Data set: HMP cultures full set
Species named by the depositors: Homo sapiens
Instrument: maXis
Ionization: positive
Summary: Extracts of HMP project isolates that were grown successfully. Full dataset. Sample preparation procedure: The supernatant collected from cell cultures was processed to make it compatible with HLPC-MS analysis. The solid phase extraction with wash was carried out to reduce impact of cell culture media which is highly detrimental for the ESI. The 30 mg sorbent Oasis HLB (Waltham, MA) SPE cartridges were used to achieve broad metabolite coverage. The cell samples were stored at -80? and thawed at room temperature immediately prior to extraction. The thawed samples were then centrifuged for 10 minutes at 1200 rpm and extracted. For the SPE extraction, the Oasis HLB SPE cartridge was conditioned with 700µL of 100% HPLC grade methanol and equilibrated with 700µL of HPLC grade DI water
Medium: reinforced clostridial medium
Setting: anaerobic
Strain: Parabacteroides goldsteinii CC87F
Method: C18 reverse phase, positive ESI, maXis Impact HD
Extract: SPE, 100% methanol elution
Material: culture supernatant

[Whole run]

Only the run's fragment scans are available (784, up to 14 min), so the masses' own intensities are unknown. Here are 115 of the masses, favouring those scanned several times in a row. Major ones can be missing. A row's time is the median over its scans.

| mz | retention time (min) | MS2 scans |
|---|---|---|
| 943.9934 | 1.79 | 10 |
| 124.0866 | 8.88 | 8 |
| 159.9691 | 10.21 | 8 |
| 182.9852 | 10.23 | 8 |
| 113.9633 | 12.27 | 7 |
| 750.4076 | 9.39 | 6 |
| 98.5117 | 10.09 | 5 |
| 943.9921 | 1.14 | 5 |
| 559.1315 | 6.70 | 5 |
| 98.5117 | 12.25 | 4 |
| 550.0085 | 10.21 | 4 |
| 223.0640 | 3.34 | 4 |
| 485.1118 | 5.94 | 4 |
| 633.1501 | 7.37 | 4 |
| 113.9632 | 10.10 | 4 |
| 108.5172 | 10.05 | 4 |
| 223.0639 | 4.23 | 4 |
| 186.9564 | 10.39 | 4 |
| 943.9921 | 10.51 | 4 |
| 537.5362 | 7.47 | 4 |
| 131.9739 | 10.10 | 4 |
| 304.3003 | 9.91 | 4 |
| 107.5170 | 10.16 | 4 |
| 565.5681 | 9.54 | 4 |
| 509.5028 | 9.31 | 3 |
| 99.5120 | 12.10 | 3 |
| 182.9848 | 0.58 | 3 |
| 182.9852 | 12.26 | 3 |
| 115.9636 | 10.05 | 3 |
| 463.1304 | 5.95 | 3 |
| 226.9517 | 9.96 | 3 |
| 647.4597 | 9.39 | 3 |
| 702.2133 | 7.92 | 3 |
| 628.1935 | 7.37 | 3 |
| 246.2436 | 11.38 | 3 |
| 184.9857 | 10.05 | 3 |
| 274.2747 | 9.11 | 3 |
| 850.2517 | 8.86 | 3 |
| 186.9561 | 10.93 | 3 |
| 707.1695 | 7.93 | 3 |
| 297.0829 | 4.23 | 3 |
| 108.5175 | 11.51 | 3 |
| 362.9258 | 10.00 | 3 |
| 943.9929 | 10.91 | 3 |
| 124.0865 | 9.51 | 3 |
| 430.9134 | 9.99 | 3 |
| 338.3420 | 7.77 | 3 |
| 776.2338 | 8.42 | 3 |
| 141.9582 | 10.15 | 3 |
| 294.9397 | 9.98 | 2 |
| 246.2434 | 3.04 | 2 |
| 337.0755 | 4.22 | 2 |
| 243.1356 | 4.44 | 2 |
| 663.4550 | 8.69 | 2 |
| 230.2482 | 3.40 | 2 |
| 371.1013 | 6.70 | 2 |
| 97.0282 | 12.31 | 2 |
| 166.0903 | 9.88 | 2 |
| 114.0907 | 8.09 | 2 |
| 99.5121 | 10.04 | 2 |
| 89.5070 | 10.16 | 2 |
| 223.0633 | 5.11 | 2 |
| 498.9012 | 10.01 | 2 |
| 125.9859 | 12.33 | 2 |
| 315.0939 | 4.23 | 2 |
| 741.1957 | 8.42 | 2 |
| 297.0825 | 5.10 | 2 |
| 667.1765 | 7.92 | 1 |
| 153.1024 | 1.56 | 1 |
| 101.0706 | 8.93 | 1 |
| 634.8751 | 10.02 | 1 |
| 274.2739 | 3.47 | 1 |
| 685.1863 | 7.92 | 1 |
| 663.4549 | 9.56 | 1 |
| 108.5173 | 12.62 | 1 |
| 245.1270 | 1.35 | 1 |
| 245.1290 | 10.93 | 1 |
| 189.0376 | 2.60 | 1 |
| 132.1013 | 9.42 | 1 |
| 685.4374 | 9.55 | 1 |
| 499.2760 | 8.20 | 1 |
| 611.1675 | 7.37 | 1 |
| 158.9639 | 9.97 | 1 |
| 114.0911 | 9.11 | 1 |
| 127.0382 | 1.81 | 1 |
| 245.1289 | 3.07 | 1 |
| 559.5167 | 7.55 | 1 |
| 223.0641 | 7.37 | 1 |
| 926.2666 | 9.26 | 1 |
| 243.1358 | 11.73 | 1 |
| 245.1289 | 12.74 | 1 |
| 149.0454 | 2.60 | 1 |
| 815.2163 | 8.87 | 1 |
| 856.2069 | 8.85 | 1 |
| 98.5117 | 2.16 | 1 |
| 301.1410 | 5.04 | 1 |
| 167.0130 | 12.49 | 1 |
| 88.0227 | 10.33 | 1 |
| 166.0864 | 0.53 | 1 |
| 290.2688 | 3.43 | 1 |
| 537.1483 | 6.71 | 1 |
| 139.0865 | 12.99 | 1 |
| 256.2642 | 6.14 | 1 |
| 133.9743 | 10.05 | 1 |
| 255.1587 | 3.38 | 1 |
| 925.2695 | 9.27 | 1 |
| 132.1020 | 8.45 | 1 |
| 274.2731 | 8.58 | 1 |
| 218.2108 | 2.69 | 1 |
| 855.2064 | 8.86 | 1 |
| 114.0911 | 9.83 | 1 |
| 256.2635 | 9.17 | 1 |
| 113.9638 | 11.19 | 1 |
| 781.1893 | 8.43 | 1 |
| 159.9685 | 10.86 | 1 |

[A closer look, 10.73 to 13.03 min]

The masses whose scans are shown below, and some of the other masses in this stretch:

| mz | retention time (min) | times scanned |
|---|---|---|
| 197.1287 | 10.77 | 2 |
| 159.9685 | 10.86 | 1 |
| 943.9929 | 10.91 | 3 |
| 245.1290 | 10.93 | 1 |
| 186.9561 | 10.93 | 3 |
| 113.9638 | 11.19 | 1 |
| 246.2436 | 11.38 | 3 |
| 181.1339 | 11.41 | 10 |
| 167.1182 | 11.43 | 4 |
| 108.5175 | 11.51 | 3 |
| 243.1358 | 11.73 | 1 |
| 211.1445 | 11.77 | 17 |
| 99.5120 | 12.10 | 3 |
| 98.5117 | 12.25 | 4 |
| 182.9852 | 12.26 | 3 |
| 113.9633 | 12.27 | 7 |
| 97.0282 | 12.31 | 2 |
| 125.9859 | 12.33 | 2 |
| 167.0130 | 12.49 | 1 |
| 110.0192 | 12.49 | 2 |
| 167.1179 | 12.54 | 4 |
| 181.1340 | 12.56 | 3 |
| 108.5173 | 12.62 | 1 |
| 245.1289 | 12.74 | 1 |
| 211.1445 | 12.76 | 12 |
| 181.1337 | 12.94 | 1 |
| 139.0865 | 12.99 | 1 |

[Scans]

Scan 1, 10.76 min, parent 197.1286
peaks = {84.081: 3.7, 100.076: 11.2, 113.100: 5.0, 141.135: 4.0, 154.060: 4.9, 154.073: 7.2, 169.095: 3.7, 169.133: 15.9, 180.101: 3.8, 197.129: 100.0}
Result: Tentative composition C10H17N2O2+. (p = 0.86).
Peak assignments: 84.081 C5H10N+ | 100.076 C5H10NO+ loss of C5H7NO | 154.073 C7H10N2O2+• | 169.133 C9H17N2O+ loss of CO | 180.101 C10H14NO2+ loss of NH3 | 197.129 C10H17N2O2+ (precursor)

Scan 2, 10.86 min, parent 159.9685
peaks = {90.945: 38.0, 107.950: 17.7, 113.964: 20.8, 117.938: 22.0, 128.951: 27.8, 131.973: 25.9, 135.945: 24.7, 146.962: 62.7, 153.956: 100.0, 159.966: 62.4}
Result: Reads as inorganic or metal-containing ion. (p = 0.80)

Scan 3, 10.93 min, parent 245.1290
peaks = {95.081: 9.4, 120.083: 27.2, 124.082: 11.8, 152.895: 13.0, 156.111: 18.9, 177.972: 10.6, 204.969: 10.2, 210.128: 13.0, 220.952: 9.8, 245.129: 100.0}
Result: Tentative composition C14H17N2O2+.

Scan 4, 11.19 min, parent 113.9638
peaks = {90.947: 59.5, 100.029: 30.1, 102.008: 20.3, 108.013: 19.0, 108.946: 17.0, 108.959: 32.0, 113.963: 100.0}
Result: Reads as inorganic or metal-containing ion. This scan alone may not settle the call. (p = 0.61)

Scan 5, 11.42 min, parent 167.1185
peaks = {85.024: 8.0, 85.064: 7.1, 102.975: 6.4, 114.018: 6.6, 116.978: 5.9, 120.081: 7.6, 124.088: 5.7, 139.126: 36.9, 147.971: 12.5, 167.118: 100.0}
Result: Tentative composition C9H15N2O+. This scan alone may not settle the call.

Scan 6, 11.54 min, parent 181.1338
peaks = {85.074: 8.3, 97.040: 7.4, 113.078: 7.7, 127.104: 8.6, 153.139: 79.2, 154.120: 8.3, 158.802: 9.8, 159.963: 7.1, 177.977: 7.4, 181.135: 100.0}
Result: Tentative composition C10H17N2O+. (p = 0.68).
Peak assignments: 97.040 C4H5N2O+ loss of C6H12 | 153.139 C9H17N2+ loss of CO | 181.135 C10H17N2O+ (precursor)

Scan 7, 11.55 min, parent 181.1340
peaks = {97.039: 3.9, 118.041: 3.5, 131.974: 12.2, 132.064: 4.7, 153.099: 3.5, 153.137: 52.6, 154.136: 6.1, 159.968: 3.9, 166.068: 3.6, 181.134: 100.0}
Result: Tentative composition C10H17N2O+. (p = 0.62).
Possible structures for C10H16N2O [M+H]+ (probability): 0.11 2-(1-methylcyclopropyl)-4-propyl-1,4-dihydroimidazol-5-one, CCCC1N=C(C2(C)CC2)NC1=O | 0.05 CC(C)C1N=C(C2(C)CC2)NC1=O | 0.05 O=C1CN(C2CC2)CC2CCCN12 | 0.79 none of these
Peak assignments: 97.039 C4H5N2O+ loss of C6H12 | 153.137 C9H17N2+ loss of CO | 181.134 C10H17N2O+ (precursor)

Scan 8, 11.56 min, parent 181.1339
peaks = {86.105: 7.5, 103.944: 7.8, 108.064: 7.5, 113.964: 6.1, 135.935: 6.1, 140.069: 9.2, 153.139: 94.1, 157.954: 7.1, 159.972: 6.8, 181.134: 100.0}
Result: Tentative composition C10H17N2O+. (p = 0.50).
Peak assignments: 153.139 C9H17N2+ loss of CO | 181.134 C10H17N2O+ (precursor)

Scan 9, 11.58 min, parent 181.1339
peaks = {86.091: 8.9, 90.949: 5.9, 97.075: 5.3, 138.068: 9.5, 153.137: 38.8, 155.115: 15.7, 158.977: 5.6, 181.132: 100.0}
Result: Ion C10H17N2O+, likely [M+H]+ of C10H16N2O; structure open.

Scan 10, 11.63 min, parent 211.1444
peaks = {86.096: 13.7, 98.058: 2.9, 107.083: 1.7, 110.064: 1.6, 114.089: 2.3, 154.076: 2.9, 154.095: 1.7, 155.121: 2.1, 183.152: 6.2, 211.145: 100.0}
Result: Ion C11H19N2O2+, likely [M+H]+ of C11H18N2O2; structure open.

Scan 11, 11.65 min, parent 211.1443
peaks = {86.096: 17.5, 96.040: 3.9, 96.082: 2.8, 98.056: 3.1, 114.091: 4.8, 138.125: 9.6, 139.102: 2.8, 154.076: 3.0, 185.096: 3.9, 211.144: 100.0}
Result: Tentatively Cyclo(proline-leucine), CC(C)CC1NC(=O)C2CCCN2C1=O or a related isomer (C11H18N2O2, [M+H]+).

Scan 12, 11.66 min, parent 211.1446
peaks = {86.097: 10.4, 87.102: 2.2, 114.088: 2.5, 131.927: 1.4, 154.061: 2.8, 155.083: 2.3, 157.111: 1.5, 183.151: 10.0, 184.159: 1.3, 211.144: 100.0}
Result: Ion C11H19N2O2+, likely [M+H]+ of C11H18N2O2; structure open.

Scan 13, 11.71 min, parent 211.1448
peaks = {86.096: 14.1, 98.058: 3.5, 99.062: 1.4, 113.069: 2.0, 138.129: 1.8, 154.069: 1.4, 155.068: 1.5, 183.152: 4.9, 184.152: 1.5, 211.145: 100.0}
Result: Ion C11H19N2O2+, likely [M+H]+ of C11H18N2O2; structure open.

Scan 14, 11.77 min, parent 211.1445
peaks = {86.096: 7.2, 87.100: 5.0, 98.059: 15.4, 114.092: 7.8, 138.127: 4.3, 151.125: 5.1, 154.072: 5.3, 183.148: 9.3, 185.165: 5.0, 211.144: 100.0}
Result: Tentatively Cyclo(proline-leucine), CC(C)CC1NC(=O)C2CCCN2C1=O or a related isomer (C11H18N2O2, [M+H]+).

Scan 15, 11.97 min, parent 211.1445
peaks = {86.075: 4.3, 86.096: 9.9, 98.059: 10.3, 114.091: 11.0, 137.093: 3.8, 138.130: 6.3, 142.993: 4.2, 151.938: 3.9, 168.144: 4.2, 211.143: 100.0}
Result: Tentatively Cyclo(proline-leucine), CC(C)CC1NC(=O)C2CCCN2C1=O or a related isomer (C11H18N2O2, [M+H]+).

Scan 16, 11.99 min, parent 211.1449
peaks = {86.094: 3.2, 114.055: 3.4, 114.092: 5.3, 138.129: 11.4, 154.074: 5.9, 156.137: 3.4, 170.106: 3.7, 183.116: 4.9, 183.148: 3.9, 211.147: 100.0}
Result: Precursor loses CO to 183.148.

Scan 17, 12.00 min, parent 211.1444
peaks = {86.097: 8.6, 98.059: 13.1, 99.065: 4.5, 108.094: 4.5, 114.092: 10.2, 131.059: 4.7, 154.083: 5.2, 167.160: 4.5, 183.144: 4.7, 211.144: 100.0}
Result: Tentatively Cyclo(proline-leucine), CC(C)CC1NC(=O)C2CCCN2C1=O or a related isomer (C11H18N2O2, [M+H]+). (p = 0.67). Class: Carboxylic acids and derivatives.
Possible structures for C11H18N2O2 [M+H]+ (probability): 0.44 Cyclo(proline-leucine), CC(C)CC1NC(=O)C2CCCN2C1=O | 0.10 CCCCC1NC(=O)C2CCCN2C1=O | 0.46 none of these
Peak assignments: 86.097 C5H12N+ | 98.059 C5H8NO+ | 114.092 C6H12NO+ loss of C5H7NO | 131.059 C8H7N2+ | 211.144 C11H19N2O2+ (precursor)

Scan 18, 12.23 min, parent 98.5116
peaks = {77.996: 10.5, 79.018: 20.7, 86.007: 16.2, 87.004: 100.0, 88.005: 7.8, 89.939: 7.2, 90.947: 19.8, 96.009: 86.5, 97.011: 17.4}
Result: Unknown.

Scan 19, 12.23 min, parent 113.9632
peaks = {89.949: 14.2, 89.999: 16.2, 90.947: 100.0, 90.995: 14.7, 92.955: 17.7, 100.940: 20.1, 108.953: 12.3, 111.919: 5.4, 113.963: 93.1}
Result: Reads as inorganic or metal-containing ion. This scan alone may not settle the call. (p = 0.77)

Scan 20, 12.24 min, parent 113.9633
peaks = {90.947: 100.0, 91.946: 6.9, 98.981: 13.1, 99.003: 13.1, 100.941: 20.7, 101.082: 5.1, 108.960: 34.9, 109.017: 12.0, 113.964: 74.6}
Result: Reads as inorganic or metal-containing ion. (p = 0.80)

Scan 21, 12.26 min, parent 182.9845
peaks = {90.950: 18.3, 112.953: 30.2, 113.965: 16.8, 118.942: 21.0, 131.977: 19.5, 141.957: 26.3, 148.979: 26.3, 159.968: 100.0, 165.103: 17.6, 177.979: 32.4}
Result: Reads as inorganic or metal-containing ion. This scan alone may not settle the call. (p = 0.78)

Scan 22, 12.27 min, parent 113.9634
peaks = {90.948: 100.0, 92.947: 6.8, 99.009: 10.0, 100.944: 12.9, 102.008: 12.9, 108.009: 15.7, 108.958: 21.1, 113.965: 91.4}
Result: Reads as inorganic or metal-containing ion. (p = 0.80)

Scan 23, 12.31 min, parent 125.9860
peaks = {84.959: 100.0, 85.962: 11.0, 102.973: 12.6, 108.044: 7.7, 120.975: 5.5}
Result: Reads as calcium adduct ion (CaC3H4NO2+). This scan alone may not settle the call. (p = 0.75)

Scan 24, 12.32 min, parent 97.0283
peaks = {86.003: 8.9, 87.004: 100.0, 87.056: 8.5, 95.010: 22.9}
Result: Tentative composition C5H5O2+. This scan alone may not settle the call. Some main peaks are unassigned, so the spectrum may be mixed.

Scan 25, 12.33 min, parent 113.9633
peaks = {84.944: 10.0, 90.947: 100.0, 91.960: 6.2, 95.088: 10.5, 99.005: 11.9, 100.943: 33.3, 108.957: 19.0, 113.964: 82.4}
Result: Reads as inorganic or metal-containing ion. (p = 0.80)

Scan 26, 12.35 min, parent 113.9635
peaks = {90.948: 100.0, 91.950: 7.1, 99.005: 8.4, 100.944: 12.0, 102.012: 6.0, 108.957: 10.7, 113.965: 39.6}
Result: Reads as inorganic or metal-containing ion. (p = 0.80)

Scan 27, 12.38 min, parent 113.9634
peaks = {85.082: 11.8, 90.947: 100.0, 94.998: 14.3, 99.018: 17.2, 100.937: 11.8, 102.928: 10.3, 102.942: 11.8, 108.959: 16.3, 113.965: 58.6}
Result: Reads as iron adduct ion (FeC2H4NO+). This scan alone may not settle the call. (p = 0.89)

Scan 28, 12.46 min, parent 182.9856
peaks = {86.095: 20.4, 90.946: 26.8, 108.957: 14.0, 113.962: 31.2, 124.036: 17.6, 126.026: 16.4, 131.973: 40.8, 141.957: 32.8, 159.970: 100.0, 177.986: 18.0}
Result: Reads as inorganic or metal-containing ion. This scan alone may not settle the call. (p = 0.77)

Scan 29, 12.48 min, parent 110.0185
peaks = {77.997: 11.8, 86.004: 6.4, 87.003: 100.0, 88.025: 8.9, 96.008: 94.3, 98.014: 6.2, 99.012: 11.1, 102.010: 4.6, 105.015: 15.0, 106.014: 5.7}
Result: Reads as inorganic or metal-containing ion. (p = 0.81)

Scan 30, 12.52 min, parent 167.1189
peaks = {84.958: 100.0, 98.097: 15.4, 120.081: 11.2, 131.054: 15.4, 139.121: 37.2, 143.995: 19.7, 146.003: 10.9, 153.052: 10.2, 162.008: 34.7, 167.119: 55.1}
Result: No confident match or formula.

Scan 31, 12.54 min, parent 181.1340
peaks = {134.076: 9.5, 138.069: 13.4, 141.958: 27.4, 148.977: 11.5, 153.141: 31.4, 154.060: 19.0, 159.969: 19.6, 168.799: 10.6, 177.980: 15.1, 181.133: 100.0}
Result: Tentative composition C10H17N2O+. This scan alone may not settle the call.

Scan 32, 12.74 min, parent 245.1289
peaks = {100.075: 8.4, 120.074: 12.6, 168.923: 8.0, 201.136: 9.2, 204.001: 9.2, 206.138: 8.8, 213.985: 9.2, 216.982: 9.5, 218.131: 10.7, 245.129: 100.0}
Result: Tentative composition C14H17N2O2+. This scan alone may not settle the call.

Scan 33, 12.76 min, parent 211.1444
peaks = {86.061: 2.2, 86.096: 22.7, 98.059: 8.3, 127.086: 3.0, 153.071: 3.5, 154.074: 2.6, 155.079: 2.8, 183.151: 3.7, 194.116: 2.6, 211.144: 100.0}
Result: Ion formula C11H19N2O2+; adduct and structure open. (p = 0.98). Class: Carboxylic acids and derivatives.
Possible structures for C11H18N2O2 [M+H]+ (probability): 0.09 CCCCC1NC(=O)C2CCCN2C1=O | 0.07 Cyclo(proline-leucine), CC(C)CC1NC(=O)C2CCCN2C1=O | 0.84 none of these
Peak assignments: 86.096 C5H12N+ | 98.059 C5H8NO+ | 127.086 C6H11N2O+ loss of C5H8O | 154.074 C7H10N2O2+• | 194.116 C11H16NO2+ loss of NH3 | 211.144 C11H19N2O2+ (precursor)

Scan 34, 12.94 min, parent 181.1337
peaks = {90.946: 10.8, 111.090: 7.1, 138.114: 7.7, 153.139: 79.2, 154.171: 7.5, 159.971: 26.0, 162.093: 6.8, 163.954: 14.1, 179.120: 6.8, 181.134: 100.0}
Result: Ion C10H17N2O+, likely [M+H]+ of C10H16N2O; structure open. (p = 0.86).
Peak assignments: 111.090 C6H11N2+ loss of C4H6O | 153.139 C9H17N2+ loss of CO | 181.134 C10H17N2O+ (precursor)

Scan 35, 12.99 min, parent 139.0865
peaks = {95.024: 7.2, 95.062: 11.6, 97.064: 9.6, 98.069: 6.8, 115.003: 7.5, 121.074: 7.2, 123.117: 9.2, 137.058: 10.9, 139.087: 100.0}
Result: Tentative composition C7H11N2O+.

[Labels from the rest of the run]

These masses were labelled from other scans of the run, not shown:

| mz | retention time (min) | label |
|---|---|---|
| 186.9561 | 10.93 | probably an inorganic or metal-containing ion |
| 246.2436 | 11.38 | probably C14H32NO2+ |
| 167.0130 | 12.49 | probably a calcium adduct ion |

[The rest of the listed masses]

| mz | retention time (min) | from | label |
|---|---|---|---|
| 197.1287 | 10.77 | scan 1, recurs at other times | tentatively C10H17N2O2+ (perhaps background, or a peak's tail) |
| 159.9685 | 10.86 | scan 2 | probably an inorganic or metal-containing ion |
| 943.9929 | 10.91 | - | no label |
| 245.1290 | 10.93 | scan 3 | tentatively C14H17N2O2+ |
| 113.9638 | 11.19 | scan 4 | probably an inorganic or metal-containing ion |
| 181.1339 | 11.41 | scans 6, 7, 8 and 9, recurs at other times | probably C10H16N2O [M+H]+ (perhaps background, or a peak's tail) |
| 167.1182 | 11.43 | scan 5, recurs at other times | tentatively C9H15N2O+ (perhaps background, or a peak's tail) |
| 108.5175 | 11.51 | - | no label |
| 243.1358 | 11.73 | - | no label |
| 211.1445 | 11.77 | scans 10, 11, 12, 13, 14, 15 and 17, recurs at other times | tentatively Cyclo(proline-leucine) or an isomer, C11H18N2O2 [M+H]+ (perhaps background, or a peak's tail) |
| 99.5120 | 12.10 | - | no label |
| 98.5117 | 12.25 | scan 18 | no label |
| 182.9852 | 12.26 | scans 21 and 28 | probably an inorganic or metal-containing ion |
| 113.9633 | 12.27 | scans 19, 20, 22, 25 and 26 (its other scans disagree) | probably an inorganic or metal-containing ion |
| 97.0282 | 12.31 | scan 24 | tentatively C5H5O2+ (the spectrum may be mixed) |
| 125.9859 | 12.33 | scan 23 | probably a calcium adduct ion |
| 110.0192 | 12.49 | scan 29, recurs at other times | probably an inorganic or metal-containing ion (perhaps background, or a peak's tail) |
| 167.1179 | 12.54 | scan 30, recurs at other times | no label (perhaps background, or a peak's tail) |
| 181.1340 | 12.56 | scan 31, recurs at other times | tentatively C10H17N2O+ (perhaps background, or a peak's tail) |
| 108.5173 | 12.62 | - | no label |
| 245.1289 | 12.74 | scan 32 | tentatively C14H17N2O2+ |
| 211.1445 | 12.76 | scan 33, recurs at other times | C11H19N2O2+ (perhaps background, or a peak's tail) |
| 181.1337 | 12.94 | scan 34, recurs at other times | probably C10H16N2O [M+H]+ (perhaps background, or a peak's tail) |
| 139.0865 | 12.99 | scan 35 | tentatively C7H11N2O+ |